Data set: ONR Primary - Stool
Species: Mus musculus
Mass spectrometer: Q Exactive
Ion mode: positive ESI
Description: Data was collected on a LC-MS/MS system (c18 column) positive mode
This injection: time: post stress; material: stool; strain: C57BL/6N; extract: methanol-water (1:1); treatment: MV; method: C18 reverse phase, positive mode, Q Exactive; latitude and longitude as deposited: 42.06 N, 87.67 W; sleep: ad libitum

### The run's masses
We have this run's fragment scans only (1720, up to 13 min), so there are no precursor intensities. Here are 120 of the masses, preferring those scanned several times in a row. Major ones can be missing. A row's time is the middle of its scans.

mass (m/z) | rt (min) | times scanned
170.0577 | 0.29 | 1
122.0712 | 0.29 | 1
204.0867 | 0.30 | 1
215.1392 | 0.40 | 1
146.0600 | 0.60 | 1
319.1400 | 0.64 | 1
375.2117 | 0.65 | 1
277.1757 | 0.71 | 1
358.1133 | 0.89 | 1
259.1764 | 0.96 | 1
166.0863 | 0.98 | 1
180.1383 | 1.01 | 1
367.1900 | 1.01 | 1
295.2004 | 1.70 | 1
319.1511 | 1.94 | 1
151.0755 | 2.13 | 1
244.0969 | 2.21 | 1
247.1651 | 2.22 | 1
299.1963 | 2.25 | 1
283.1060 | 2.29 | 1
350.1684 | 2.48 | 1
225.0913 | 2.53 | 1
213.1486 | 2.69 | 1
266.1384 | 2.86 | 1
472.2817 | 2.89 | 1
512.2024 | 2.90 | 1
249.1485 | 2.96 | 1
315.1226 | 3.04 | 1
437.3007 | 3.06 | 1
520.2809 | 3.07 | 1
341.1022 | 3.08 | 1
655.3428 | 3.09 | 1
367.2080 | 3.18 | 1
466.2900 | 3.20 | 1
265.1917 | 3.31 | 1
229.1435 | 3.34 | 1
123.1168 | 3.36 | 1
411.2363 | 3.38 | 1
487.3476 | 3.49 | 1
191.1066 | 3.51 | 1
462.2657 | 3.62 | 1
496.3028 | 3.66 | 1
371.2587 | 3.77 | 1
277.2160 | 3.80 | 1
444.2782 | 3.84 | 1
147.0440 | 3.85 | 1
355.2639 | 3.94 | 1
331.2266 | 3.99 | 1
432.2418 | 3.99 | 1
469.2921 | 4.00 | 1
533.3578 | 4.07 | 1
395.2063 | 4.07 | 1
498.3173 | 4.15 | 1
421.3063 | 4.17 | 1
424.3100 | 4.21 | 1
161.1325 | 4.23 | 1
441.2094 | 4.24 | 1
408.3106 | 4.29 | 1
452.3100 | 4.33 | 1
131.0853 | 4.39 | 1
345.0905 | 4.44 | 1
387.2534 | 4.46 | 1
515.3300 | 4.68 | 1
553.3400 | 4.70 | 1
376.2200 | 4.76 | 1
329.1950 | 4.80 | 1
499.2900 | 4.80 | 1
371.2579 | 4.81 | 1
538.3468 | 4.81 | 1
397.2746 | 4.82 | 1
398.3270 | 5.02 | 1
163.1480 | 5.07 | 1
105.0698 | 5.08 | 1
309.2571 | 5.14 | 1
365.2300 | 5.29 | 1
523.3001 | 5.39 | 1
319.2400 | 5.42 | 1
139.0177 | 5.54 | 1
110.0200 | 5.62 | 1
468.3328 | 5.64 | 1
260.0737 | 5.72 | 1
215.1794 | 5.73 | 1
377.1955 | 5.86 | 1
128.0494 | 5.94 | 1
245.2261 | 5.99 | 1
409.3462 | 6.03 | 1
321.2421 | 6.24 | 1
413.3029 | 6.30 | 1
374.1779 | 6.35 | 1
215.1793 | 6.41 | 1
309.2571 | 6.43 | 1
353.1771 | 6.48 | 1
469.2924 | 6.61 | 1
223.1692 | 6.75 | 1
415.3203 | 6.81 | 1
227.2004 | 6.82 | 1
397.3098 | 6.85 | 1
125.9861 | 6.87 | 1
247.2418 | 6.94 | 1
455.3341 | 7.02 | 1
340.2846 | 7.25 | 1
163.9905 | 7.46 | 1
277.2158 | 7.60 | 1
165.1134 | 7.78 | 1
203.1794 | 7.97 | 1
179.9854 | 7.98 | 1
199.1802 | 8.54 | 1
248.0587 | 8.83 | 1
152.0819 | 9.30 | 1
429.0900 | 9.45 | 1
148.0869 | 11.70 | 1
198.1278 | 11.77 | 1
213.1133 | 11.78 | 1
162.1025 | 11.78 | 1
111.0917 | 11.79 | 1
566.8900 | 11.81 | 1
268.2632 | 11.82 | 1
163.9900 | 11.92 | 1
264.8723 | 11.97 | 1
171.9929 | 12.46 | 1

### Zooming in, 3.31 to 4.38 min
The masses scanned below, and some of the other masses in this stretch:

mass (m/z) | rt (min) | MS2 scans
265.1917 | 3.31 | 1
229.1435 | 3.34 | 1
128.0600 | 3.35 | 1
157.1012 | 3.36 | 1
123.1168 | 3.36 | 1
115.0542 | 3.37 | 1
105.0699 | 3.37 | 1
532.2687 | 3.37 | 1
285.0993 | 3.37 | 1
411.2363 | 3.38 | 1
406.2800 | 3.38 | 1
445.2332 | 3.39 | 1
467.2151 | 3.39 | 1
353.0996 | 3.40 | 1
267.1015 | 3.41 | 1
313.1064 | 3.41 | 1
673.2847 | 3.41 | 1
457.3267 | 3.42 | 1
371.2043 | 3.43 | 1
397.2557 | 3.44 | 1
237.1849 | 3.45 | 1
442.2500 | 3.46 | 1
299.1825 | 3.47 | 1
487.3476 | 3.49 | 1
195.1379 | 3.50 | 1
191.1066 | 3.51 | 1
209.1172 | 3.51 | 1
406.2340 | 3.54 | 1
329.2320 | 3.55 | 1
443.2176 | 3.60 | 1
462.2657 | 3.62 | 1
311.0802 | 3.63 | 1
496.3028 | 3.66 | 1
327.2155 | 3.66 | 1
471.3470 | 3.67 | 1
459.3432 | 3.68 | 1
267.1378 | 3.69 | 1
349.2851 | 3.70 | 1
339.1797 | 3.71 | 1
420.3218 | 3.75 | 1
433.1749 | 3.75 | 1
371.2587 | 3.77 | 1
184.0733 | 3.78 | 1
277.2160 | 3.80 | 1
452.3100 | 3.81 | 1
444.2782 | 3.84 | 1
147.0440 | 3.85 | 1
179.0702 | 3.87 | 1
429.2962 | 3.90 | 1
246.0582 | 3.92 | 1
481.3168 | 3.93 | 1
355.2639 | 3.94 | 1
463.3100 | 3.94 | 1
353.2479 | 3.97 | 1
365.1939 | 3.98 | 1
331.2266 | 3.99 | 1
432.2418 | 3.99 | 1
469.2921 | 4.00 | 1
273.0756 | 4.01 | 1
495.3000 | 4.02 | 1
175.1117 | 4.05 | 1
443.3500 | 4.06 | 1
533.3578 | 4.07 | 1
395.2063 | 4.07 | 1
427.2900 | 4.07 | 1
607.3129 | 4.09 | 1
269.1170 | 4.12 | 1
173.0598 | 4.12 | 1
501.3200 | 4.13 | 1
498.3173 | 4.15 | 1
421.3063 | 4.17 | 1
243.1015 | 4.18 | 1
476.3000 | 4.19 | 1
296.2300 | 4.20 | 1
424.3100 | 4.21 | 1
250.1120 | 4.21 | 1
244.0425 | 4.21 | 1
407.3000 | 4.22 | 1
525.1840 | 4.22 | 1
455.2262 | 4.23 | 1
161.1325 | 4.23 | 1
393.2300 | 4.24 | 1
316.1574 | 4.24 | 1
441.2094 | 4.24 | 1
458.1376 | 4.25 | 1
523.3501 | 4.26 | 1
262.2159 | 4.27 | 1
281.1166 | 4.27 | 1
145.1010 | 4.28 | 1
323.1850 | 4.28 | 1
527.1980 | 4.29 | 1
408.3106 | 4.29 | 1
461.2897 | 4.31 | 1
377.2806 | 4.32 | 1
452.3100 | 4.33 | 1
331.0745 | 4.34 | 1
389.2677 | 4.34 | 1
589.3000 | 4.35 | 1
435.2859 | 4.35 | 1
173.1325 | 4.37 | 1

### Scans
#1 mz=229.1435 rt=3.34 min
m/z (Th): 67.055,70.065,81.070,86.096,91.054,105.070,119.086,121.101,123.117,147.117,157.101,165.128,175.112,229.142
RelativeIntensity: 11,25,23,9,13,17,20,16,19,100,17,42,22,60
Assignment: Losses from the precursor: 3 H2O to 175.112, CH2O2 + H2O to 165.128. By mass alone: 165.128 C11H17O+, 123.117 C9H15+, 121.101 C9H13+, 86.096 C5H12N+, 81.070 C6H9+, 70.065 C4H8N+, 67.055 C5H7+. Possible markers: 70.065 (proline immonium).

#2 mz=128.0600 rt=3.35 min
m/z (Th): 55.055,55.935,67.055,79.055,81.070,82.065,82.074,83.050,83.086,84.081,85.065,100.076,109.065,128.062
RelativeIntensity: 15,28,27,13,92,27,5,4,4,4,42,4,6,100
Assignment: By mass alone: 82.065 C5H8N+, 79.055 C6H7+, 67.055 C5H7+, 55.055 C4H7+.

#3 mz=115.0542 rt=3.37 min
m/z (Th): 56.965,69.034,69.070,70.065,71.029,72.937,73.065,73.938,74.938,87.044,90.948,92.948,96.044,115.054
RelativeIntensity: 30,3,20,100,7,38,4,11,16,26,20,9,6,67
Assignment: Unknown.

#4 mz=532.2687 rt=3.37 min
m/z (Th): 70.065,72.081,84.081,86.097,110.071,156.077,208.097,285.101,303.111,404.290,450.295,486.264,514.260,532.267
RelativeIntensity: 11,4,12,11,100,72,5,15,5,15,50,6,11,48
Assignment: Losses from the precursor: H2O to 514.260. By mass alone: 110.071 C5H8N3+, 86.097 C5H12N+, 84.081 C5H10N+, 70.065 C4H8N+. Possible markers: 110.071 (histidine immonium). Ranked ion formulas (unconfirmed): C24H42N3O8S+ 0.35.

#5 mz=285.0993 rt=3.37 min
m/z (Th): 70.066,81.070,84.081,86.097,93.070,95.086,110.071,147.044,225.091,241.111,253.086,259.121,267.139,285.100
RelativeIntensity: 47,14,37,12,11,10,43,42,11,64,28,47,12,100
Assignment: Best ion formula, uncertain: C13H18ClN2O3+.
Peak assignments:
m/z 70.066 C4H8N+
m/z 81.070 C6H9+
m/z 84.081 C5H10N+
m/z 86.097 C5H12N+ (C8H6ClNO3 lost)
m/z 93.070 C7H9+ (C6H9ClN2O3 lost)
m/z 95.086 C7H11+ (C6H7ClN2O3 lost)
m/z 147.044 C9H7O2+ (C4H11ClN2O lost)
m/z 225.091 C12H16ClNO+•
m/z 241.111 C12H18ClN2O+ (CO2 lost)
m/z 285.100 precursor
Structure candidates for C13H17ClN2O3 [M+H]+, most likely first:
2-[2-(4-chloro-2-nitrophenoxy)ethyl]piperidine, O=[N+]([O-])c1cc(Cl)ccc1OCCC1CCCCN1 0.39
other 0.61

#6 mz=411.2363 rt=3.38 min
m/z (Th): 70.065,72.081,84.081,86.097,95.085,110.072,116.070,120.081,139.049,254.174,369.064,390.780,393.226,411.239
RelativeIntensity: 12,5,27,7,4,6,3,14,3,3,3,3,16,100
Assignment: Losses from the precursor: H2O to 393.226. By mass alone: 139.049 C6H7N2O2+, 120.081 C8H10N+, 116.070 C5H10NO2+, 95.085 C7H11+, 86.097 C5H12N+, 84.081 C5H10N+, 72.081 C4H10N+, 70.065 C4H8N+. Possible markers: 120.081 (phenylalanine immonium), 86.097 (leucine or isoleucine immonium), 84.081 (lysine or pipecolate immonium). Ranked ion formulas (unconfirmed): C21H32N4NaO3+ 0.11.

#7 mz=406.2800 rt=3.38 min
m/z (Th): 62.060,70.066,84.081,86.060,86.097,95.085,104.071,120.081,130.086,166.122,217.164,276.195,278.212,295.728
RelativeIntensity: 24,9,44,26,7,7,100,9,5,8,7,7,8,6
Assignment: Best ion formula, uncertain: C20H40NO7+. Another ion of the same compound would help confirm this.
Peak assignments:
m/z 95.085 C7H11+
m/z 166.122 C10H16NO+
m/z 276.195 C17H26NO2+
m/z 278.212 C17H28NO2+

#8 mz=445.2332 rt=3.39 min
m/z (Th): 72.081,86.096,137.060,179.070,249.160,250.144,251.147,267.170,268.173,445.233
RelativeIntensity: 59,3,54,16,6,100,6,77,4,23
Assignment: Tentatively JBIR-94, COc1cc(CCC(=O)NCCCCNC(=O)CCc2ccc(O)c(OC)c2)ccc1O (C24H32N2O6, [M+H]+). Likely class: Phenols.
Peak assignments:
m/z 72.081 C4H10N+
m/z 137.060 C8H9O2+
m/z 179.070 C10H11O3+
m/z 249.160 C14H21N2O2+ (C10H12O4 lost)
m/z 250.144 C14H20NO3+ (C10H13NO3 lost)
m/z 267.170 C14H23N2O3+ (C10H10O3 lost)
m/z 445.233 precursor
Structure candidates for C24H32N2O6 [M+H]+, most likely first:
JBIR-94, COc1cc(CCC(=O)NCCCCNC(=O)CCc2ccc(O)c(OC)c2)ccc1O 0.70
other 0.30

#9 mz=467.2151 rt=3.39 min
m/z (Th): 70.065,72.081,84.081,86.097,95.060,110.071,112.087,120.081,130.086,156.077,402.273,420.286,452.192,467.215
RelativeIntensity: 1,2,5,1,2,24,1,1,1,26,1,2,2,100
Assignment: Appears at about the same time as scan 8, and the two masses fit one molecule, C24H32N2O6, as [M+H]+ there and [M+Na]+ here. The ion is then C24H32N2NaO6+.

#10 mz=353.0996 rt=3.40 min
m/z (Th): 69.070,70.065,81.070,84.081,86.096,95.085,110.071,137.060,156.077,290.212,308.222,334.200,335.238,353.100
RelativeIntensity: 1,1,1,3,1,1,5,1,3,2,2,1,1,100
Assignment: By mass alone: 110.071 C5H8N3+, 95.085 C7H11+, 86.096 C5H12N+, 84.081 C5H10N+, 81.070 C6H9+, 70.065 C4H8N+, 69.070 C5H9+. Possible markers: 110.071 (histidine immonium), 84.081 (lysine or pipecolate immonium), 70.065 (proline immonium). Ranked ion formulas (unconfirmed): C16H13N6O4+ 0.12.

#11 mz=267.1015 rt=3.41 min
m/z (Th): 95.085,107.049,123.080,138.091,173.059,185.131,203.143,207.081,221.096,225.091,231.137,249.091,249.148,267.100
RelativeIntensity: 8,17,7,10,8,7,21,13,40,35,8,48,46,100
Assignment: Losses from the precursor: H2O to 249.091, C2H2O to 225.091, CH2O2 to 221.096, C2H4O2 to 207.081. By mass alone: 107.049 C7H7O+, 95.085 C7H11+.

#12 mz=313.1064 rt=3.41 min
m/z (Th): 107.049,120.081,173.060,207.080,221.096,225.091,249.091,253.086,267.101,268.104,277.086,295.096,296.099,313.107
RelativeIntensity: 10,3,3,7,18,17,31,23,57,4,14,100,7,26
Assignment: Likely formula C18H16O5 ([M+H]+, ion C18H17O5+).
Peak assignments:
m/z 107.049 C7H7O+
m/z 207.080 C15H11O+ (C3H6O4 lost)
m/z 221.096 C16H13O+ (C2H4O4 lost)
m/z 225.091 C15H13O2+ (C3H4O3 lost)
m/z 249.091 C17H13O2+ (CH2O2 + H2O lost)
m/z 253.086 C16H13O3+ (C2H4O2 lost)
m/z 267.101 C17H15O3+ (CH2O2 lost)
m/z 277.086 C18H13O3+ (2 H2O lost)
m/z 295.096 C18H15O4+ (H2O lost)
m/z 313.107 precursor

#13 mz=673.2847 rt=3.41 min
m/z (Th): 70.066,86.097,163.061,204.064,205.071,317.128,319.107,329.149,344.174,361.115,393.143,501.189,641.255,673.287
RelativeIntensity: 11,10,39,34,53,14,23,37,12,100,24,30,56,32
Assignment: Likely formula C34H42N4O9 ([M+Na]+, ion C34H42N4NaO9+). This scan alone may not settle the call.
Peak assignments:
m/z 70.066 C4H8N+
m/z 86.097 C5H12N+
m/z 163.061 C7H7N4O+
m/z 204.064 C9H11NNaO3+
m/z 319.107 C19H15N2O3+
m/z 673.287 precursor

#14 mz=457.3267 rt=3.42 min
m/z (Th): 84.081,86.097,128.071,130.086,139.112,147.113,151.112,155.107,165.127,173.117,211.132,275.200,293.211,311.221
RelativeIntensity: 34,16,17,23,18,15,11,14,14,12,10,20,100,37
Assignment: Best ion formula, uncertain: C24H45N2O6+. This scan alone may not settle the call.
Peak assignments:
m/z 84.081 C5H10N+
m/z 86.097 C5H12N+
m/z 128.071 C6H10NO2+
m/z 130.086 C6H12NO2+
m/z 139.112 C9H15O+
m/z 147.113 C6H15N2O2+
m/z 151.112 C10H15O+
m/z 155.107 C9H15O2+
m/z 165.127 C11H17O+
m/z 173.117 C9H17O3+
m/z 211.132 C12H19O3+
m/z 293.211 C18H29O3+ (C6H16N2O3 lost)
m/z 311.221 C18H31O4+ (C6H14N2O2 lost)

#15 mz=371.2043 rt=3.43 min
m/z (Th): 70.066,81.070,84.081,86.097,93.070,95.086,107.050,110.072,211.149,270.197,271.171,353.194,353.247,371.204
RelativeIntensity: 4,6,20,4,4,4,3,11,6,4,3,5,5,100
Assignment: Losses from the precursor: H2O to 353.194. By mass alone: 107.050 C7H7O+, 95.086 C7H11+, 93.070 C7H9+, 86.097 C5H12N+, 84.081 C5H10N+, 81.070 C6H9+, 70.066 C4H8N+. Possible markers: 86.097 (leucine or isoleucine immonium), 84.081 (lysine or pipecolate immonium), 70.066 (proline immonium).

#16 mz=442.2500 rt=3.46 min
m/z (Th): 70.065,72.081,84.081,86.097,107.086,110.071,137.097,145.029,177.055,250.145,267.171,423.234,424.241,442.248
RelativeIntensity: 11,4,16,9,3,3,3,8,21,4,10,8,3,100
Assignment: Losses from the precursor: H2O to 424.241. By mass alone: 137.097 C9H13O+, 110.071 C5H8N3+, 107.086 C8H11+, 86.097 C5H12N+, 84.081 C5H10N+, 72.081 C4H10N+, 70.065 C4H8N+. Possible markers: 110.071 (histidine immonium), 86.097 (leucine or isoleucine immonium), 84.081 (lysine or pipecolate immonium).

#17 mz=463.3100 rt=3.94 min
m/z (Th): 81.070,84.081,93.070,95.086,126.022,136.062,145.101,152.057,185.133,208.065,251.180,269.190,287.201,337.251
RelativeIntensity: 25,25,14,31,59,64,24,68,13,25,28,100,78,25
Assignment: By mass alone: 145.101 C11H13+, 95.086 C7H11+, 93.070 C7H9+, 84.081 C5H10N+, 81.070 C6H9+. Possible markers: 84.081 (lysine or pipecolate immonium).

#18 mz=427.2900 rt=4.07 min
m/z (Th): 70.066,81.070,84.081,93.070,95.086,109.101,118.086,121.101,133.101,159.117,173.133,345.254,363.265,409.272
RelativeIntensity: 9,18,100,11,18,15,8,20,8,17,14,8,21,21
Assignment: By mass alone: 173.133 C13H17+, 159.117 C12H15+, 133.101 C10H13+, 121.101 C9H13+, 118.086 C5H12NO2+, 109.101 C8H13+, 95.086 C7H11+, 93.070 C7H9+, 84.081 C5H10N+, 81.070 C6H9+, 70.066 C4H8N+. Possible markers: 84.081 (lysine or pipecolate immonium).

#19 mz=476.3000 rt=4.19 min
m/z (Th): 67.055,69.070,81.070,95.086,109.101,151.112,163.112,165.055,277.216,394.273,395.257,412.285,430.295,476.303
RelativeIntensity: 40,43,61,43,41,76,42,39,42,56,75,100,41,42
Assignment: Likely formula C27H41NO6 ([M+H]+, ion C27H42NO6+).
Peak assignments:
m/z 67.055 C5H7+
m/z 69.070 C5H9+
m/z 81.070 C6H9+
m/z 95.086 C7H11+
m/z 109.101 C8H13+
m/z 151.112 C10H15O+
m/z 163.112 C11H15O+
m/z 165.055 C9H9O3+
m/z 277.216 C18H29O2+ (C9H13NO4 lost)
m/z 394.273 C26H36NO2+
m/z 395.257 C26H35O3+
m/z 412.285 C26H38NO3+ (CH2O2 + H2O lost)
m/z 430.295 C26H40NO4+ (CH2O2 lost)
m/z 476.303 precursor

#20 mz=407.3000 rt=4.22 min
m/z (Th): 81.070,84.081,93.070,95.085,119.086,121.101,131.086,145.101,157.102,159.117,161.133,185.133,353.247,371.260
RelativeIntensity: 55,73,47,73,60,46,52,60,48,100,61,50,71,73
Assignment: Best ion formula, uncertain: C24H40NO4+. What was isolated is the M+1 isotope of that ion.

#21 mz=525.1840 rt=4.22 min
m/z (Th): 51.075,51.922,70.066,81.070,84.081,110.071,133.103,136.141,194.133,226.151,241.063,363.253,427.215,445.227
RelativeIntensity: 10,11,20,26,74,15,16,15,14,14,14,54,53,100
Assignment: Losses from the precursor: SO3 to 445.227. By mass alone: 110.071 C5H8N3+, 84.081 C5H10N+, 81.070 C6H9+, 70.066 C4H8N+. Possible markers: 110.071 (histidine immonium), 84.081 (lysine or pipecolate immonium), 70.066 (proline immonium).

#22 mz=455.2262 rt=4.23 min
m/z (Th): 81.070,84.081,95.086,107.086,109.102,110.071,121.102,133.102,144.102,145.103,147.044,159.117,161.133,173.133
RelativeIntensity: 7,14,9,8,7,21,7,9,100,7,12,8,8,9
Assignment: Best ion formula, uncertain: C24H31N4O5+. This scan alone may not settle the call.
Peak assignments:
m/z 81.070 C6H9+
m/z 84.081 C5H10N+
m/z 95.086 C7H11+
m/z 107.086 C8H11+
m/z 109.102 C8H13+
m/z 110.071 C5H8N3+
m/z 121.102 C9H13+
m/z 133.102 C10H13+
m/z 144.102 C7H14NO2+
m/z 147.044 C9H7O2+
m/z 159.117 C12H15+
m/z 161.133 C12H17+
m/z 173.133 C13H17+
Structure candidates for C24H30N4O5 [M+H]+, most likely first:
CC(C)C(C(=O)Nc1ccccc1C(=O)O)N(C)C(=O)CNC(=O)c1ccccc1N(C)C 0.21
other 0.79

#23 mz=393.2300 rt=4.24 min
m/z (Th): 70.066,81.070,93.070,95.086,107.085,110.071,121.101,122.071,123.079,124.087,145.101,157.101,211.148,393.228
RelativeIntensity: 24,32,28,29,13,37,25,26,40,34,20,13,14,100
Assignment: By mass alone: 157.101 C12H13+, 145.101 C11H13+, 124.087 C6H10N3+, 122.071 C6H8N3+, 121.101 C9H13+, 107.085 C8H11+, 95.086 C7H11+, 93.070 C7H9+, 81.070 C6H9+, 70.066 C4H8N+. Possible markers: 70.066 (proline immonium). Ranked ion formulas (unconfirmed): C23H29N4O2+ 0.08.

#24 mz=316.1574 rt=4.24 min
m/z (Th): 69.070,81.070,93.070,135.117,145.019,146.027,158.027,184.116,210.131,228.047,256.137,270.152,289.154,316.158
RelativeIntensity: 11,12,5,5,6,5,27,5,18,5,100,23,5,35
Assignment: Best ion formula, uncertain: C15H26NO4S+. This scan alone may not settle the call.
Peak assignments:
m/z 69.070 C5H9+
m/z 81.070 C6H9+
m/z 93.070 C7H9+
m/z 135.117 C10H15+ (C5H11NO4S lost)
m/z 146.027 C5H8NO2S+ (C10H18O2 lost)
m/z 158.027 C6H8NO2S+ (C9H18O2 lost)
m/z 184.116 C10H18NS+ (C5H8O4 lost)
m/z 210.131 C12H20NS+ (C3H6O4 lost)
m/z 256.137 C13H22NO2S+ (C2H4O2 lost)
m/z 270.152 C14H24NO2S+ (CH2O2 lost)
m/z 316.158 precursor

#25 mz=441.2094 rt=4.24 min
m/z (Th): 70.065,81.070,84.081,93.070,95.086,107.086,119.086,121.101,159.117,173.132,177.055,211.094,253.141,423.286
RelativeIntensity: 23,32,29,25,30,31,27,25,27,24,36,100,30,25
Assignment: By mass alone: 173.132 C13H17+, 159.117 C12H15+, 121.101 C9H13+, 119.086 C9H11+, 107.086 C8H11+, 95.086 C7H11+, 93.070 C7H9+, 84.081 C5H10N+, 81.070 C6H9+, 70.065 C4H8N+. Possible markers: 84.081 (lysine or pipecolate immonium), 70.065 (proline immonium).

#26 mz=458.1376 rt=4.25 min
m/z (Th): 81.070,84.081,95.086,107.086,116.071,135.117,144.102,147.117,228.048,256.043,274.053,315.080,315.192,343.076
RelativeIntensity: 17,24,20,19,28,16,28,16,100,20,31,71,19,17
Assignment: By mass alone: 147.117 C11H15+, 135.117 C10H15+, 116.071 C5H10NO2+, 107.086 C8H11+, 95.086 C7H11+, 84.081 C5H10N+, 81.070 C6H9+. Possible markers: 84.081 (lysine or pipecolate immonium). Ranked ion formulas (unconfirmed): C22H24N3O6S+ 0.43.

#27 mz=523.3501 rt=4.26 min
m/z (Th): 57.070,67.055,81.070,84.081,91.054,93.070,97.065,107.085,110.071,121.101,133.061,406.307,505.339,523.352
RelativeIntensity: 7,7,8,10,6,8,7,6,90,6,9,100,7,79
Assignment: Likely formula C27H46N4O6 ([M+H]+, ion C27H47N4O6+).
Peak assignments:
m/z 57.070 C4H9+
m/z 67.055 C5H7+
m/z 81.070 C6H9+
m/z 84.081 C5H10N+
m/z 91.054 C7H7+
m/z 93.070 C7H9+
m/z 97.065 C6H9O+
m/z 107.085 C8H11+
m/z 110.071 C5H8N3+
m/z 121.101 C9H13+
m/z 133.061 C4H9N2O3+
m/z 406.307 C23H40N3O3+ (C4H7NO3 lost)
m/z 505.339 C27H45N4O5+ (H2O lost)
m/z 523.352 precursor

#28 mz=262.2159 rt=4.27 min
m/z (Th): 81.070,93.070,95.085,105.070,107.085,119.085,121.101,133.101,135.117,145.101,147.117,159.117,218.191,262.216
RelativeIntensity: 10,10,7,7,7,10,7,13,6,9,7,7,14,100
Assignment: Best ion formula, uncertain: C17H28NO+.
Peak assignments:
m/z 81.070 C6H9+ (C11H19NO lost)
m/z 93.070 C7H9+ (C10H19NO lost)
m/z 95.085 C7H11+ (C10H17NO lost)
m/z 105.070 C8H9+ (C9H19NO lost)
m/z 107.085 C8H11+ (C9H17NO lost)
m/z 119.085 C9H11+ (C8H17NO lost)
m/z 121.101 C9H13+ (C8H15NO lost)
m/z 133.101 C10H13+ (C7H15NO lost)
m/z 135.117 C10H15+ (C7H13NO lost)
m/z 145.101 C11H13+ (C6H15NO lost)
m/z 147.117 C11H15+ (C6H13NO lost)
m/z 159.117 C12H15+ (C5H13NO lost)
m/z 218.191 C15H24N+ (C2H4O lost)
m/z 262.216 precursor

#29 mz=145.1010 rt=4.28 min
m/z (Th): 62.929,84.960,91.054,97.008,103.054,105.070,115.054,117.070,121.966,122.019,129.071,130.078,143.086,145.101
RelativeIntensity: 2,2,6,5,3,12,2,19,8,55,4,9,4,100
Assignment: Composition C11H13+; not identified further.

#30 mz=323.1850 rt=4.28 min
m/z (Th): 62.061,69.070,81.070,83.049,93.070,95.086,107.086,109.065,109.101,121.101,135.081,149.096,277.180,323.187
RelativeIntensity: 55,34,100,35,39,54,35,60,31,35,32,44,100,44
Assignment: Losses from the precursor: CH2O2 to 277.180. By mass alone: 149.096 C10H13O+, 135.081 C9H11O+, 121.101 C9H13+, 109.101 C8H13+, 109.065 C7H9O+, 107.086 C8H11+, 95.086 C7H11+, 93.070 C7H9+, 83.049 C5H7O+, 81.070 C6H9+, 69.070 C5H9+, 62.061 C2H8NO+.

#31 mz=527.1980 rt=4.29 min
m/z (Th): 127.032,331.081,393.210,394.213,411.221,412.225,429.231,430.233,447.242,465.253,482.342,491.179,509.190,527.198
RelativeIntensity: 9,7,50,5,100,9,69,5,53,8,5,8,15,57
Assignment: Losses from the precursor: H2O to 509.190, SO3 to 447.242. Ranked ion formulas (unconfirmed): C31H31N2O4S+ 0.13; C23H35N4O6S2+ 0.10.

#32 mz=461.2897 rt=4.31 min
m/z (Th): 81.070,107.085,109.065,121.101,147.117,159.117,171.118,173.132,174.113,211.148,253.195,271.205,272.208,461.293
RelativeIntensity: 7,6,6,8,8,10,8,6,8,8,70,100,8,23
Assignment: By mass alone: 174.113 C8H16NO3+, 173.132 C13H17+, 171.118 C13H15+, 159.117 C12H15+, 147.117 C11H15+, 121.101 C9H13+, 109.065 C7H9O+, 107.085 C8H11+, 81.070 C6H9+.

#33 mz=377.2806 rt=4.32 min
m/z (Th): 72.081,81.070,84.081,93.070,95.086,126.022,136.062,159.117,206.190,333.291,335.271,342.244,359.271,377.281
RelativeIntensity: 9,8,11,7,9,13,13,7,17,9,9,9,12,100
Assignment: Best ion formula, uncertain: C22H37N2O3+.
Peak assignments:
m/z 72.081 C4H10N+
m/z 81.070 C6H9+
m/z 84.081 C5H10N+
m/z 93.070 C7H9+
m/z 95.086 C7H11+
m/z 159.117 C12H15+
m/z 206.190 C14H24N+ (C8H13NO3 lost)
m/z 333.291 C21H37N2O+ (CO2 lost)
m/z 335.271 C20H35N2O2+ (C2H2O lost)
m/z 342.244 C22H32NO2+ (H2O + NH3 lost)
m/z 359.271 C22H35N2O2+ (H2O lost)
m/z 377.281 precursor
Structure candidates for C22H36N2O3 [M+H]+, most likely first:
CC(=NO)C1CCC2C3CCC4CC(=NO)CCC4(C)C3C(C)(O)CC12C 0.21
other 0.79

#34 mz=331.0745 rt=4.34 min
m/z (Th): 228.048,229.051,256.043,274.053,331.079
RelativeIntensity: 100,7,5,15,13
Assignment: Best ion formula, uncertain: C16H15N2O4S+. Likely class: Carboxylic acids and derivatives.
Peak assignments:
m/z 228.048 C13H10NOS+ (C3H5NO3 lost)
m/z 256.043 C14H10NO2S+ (C2H5NO2 lost)
m/z 274.053 C14H12NO3S+ (C2H3NO lost)
m/z 331.079 precursor
Structure candidates for C16H14N2O4S [M+H]+, most likely first:
CC(C(=O)NCC(=O)O)c1ccc2oc(-c3cccs3)nc2c1 (in silico) 0.12
other 0.88

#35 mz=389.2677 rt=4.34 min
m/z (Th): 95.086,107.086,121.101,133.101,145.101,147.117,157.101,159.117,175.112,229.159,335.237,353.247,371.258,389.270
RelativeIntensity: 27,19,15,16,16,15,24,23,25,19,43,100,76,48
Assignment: Likely formula C24H40O6 ([M+H-2H2O]+, ion C24H37O4+). Likely class: Steroids and steroid derivatives.
Peak assignments:
m/z 95.086 C7H11+
m/z 107.086 C8H11+
m/z 121.101 C9H13+
m/z 133.101 C10H13+
m/z 145.101 C11H13+
m/z 147.117 C11H15+
m/z 157.101 C12H13+
m/z 159.117 C12H15+
m/z 175.112 C12H15O+
m/z 229.159 C16H21O+ (C8H16O3 lost)
m/z 335.237 C24H31O+ (3 H2O lost)
m/z 353.247 C24H33O2+ (2 H2O lost)
m/z 371.258 C24H35O3+ (H2O lost)
m/z 389.270 precursor
Structure candidates, most likely first:
3beta,7alpha,12alpha-Trihydroxychol-5-en-24-oic Acid, CC(CCC(=O)O)C1CCC2C3C(O)C=C4CC(O)CCC4(C)C3CC(O)C12C as [M+H-H2O]+ 0.11
CC(CCC(=O)O)C1CCC2C3C(O)C(O)C4CC(O)CCC4(C)C3CC(O)C12C as [M+H-2H2O]+ 0.05
CC(CCC(=O)O)C1CCC2C3C(=O)C(O)C4CC(O)CCC4(C)C3CCC12C as [M+H-H2O]+ 0.04
other 0.80

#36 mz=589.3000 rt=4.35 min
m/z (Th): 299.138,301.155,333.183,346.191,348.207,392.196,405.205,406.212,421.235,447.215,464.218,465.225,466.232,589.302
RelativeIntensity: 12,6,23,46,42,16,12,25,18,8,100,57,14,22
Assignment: Likely formula C33H40N4O6 ([M+H]+, ion C33H41N4O6+). Likely class: Tetrapyrroles and derivatives.
Peak assignments:
m/z 299.138 C17H19N2O3+
m/z 301.155 C17H21N2O3+
m/z 333.183 C21H23N3O+•
m/z 346.191 C22H24N3O+
m/z 348.207 C22H26N3O+
m/z 392.196 C23H26N3O3+ (C10H15NO3 lost)
m/z 405.205 C26H29O4+ (C7H12N4O2 lost)
m/z 406.212 C24H28N3O3+ (C9H13NO3 lost)
m/z 421.235 C22H33N2O6+ (C11H8N2 lost)
m/z 464.218 C26H30N3O5+ (C7H11NO lost)
m/z 465.225 C26H31N3O5+•
m/z 466.232 C26H32N3O5+ (C7H9NO lost)
m/z 589.302 precursor
Structure candidates for C33H40N4O6 [M+H]+, most likely first:
CC=C1C(=CC2=NC(=Cc3[nH]c(CC4NC(=O)C(CC)=C4C)c(C)c3CCC(=O)O)C(CCC(=O)O)=C2C)NC(=O)C1C (in silico) 0.10
other 0.90

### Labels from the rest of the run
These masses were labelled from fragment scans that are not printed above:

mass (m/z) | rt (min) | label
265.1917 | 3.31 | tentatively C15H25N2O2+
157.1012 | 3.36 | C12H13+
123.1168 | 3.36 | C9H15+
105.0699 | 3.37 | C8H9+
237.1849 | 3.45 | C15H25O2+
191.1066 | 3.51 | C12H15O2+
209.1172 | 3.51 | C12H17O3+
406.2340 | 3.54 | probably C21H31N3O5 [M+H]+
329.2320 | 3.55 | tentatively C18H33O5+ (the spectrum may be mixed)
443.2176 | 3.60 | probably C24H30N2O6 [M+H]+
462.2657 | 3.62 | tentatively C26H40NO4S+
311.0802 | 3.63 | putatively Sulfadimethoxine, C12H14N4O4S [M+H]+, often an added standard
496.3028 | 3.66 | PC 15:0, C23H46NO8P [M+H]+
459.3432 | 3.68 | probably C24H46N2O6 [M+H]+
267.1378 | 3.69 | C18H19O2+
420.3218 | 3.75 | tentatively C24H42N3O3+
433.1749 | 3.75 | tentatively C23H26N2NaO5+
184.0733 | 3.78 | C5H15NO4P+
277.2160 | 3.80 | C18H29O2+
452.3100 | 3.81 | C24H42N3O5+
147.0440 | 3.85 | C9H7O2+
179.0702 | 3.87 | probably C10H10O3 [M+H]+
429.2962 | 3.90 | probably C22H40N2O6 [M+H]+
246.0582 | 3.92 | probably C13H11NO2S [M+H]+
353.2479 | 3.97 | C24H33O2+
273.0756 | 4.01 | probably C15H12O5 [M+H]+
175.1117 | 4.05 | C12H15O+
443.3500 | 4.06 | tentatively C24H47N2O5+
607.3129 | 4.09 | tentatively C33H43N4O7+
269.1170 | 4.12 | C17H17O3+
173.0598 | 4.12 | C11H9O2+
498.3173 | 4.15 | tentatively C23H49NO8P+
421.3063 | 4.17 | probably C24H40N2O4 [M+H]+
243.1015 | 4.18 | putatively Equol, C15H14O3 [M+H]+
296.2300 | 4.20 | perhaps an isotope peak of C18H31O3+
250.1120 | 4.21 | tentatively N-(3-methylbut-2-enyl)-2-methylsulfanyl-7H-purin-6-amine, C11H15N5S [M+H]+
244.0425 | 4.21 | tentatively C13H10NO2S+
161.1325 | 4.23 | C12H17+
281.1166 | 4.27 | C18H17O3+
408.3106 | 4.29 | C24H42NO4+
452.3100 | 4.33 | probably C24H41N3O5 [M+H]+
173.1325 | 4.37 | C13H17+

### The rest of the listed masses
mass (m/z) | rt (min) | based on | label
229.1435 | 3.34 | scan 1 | unlabelled
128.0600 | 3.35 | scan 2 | unlabelled
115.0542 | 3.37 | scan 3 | unlabelled
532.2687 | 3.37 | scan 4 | unlabelled
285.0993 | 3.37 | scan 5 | tentatively C13H18ClN2O3+
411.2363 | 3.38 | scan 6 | unlabelled
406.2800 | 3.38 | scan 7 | tentatively C20H40NO7+
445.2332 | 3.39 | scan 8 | tentatively JBIR-94, C24H32N2O6 [M+H]+
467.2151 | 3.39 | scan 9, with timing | probably [M+Na]+ of the molecule that gives 445.2332 (tentatively JBIR-94)
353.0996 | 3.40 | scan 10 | unlabelled
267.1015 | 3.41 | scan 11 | unlabelled
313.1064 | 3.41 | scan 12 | probably C18H16O5 [M+H]+
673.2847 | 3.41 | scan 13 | probably C34H42N4O9 [M+Na]+
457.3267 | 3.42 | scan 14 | tentatively C24H45N2O6+
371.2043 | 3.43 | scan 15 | unlabelled
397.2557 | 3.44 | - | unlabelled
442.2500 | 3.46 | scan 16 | unlabelled
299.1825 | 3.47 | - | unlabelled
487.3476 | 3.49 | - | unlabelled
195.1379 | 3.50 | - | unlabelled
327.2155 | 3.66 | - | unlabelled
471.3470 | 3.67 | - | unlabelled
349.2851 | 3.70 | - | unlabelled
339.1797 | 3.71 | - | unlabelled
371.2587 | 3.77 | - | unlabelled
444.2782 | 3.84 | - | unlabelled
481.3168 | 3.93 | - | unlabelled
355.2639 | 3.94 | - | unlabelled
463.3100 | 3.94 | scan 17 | unlabelled
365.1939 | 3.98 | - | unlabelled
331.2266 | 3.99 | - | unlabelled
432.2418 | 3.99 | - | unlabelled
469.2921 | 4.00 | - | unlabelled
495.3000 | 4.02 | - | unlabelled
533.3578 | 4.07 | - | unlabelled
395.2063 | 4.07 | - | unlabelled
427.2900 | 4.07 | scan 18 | unlabelled
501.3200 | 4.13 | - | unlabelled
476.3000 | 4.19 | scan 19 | probably C27H41NO6 [M+H]+
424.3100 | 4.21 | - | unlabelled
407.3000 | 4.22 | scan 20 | perhaps an isotope peak of C24H40NO4+
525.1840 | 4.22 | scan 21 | unlabelled
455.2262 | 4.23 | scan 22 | tentatively C24H31N4O5+
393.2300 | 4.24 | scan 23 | unlabelled
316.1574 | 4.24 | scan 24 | tentatively C15H26NO4S+
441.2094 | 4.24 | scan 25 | unlabelled
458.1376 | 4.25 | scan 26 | unlabelled
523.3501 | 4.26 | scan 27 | probably C27H46N4O6 [M+H]+
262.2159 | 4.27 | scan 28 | tentatively C17H28NO+
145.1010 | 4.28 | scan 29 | probably C11H13+
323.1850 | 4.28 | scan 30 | unlabelled
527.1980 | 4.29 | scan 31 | unlabelled
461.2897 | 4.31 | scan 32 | unlabelled
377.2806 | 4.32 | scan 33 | tentatively C22H37N2O3+
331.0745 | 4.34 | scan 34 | tentatively C16H15N2O4S+
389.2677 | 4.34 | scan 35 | probably C24H40O6 [M+H-2H2O]+
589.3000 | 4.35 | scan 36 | probably C33H40N4O6 [M+H]+
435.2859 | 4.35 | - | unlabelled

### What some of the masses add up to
- At 3.39 min, 2 masses probably come from one molecule, tentatively JBIR-94 (C24H32N2O6): 445.2332 [M+H]+ and 467.2151 [M+Na]+.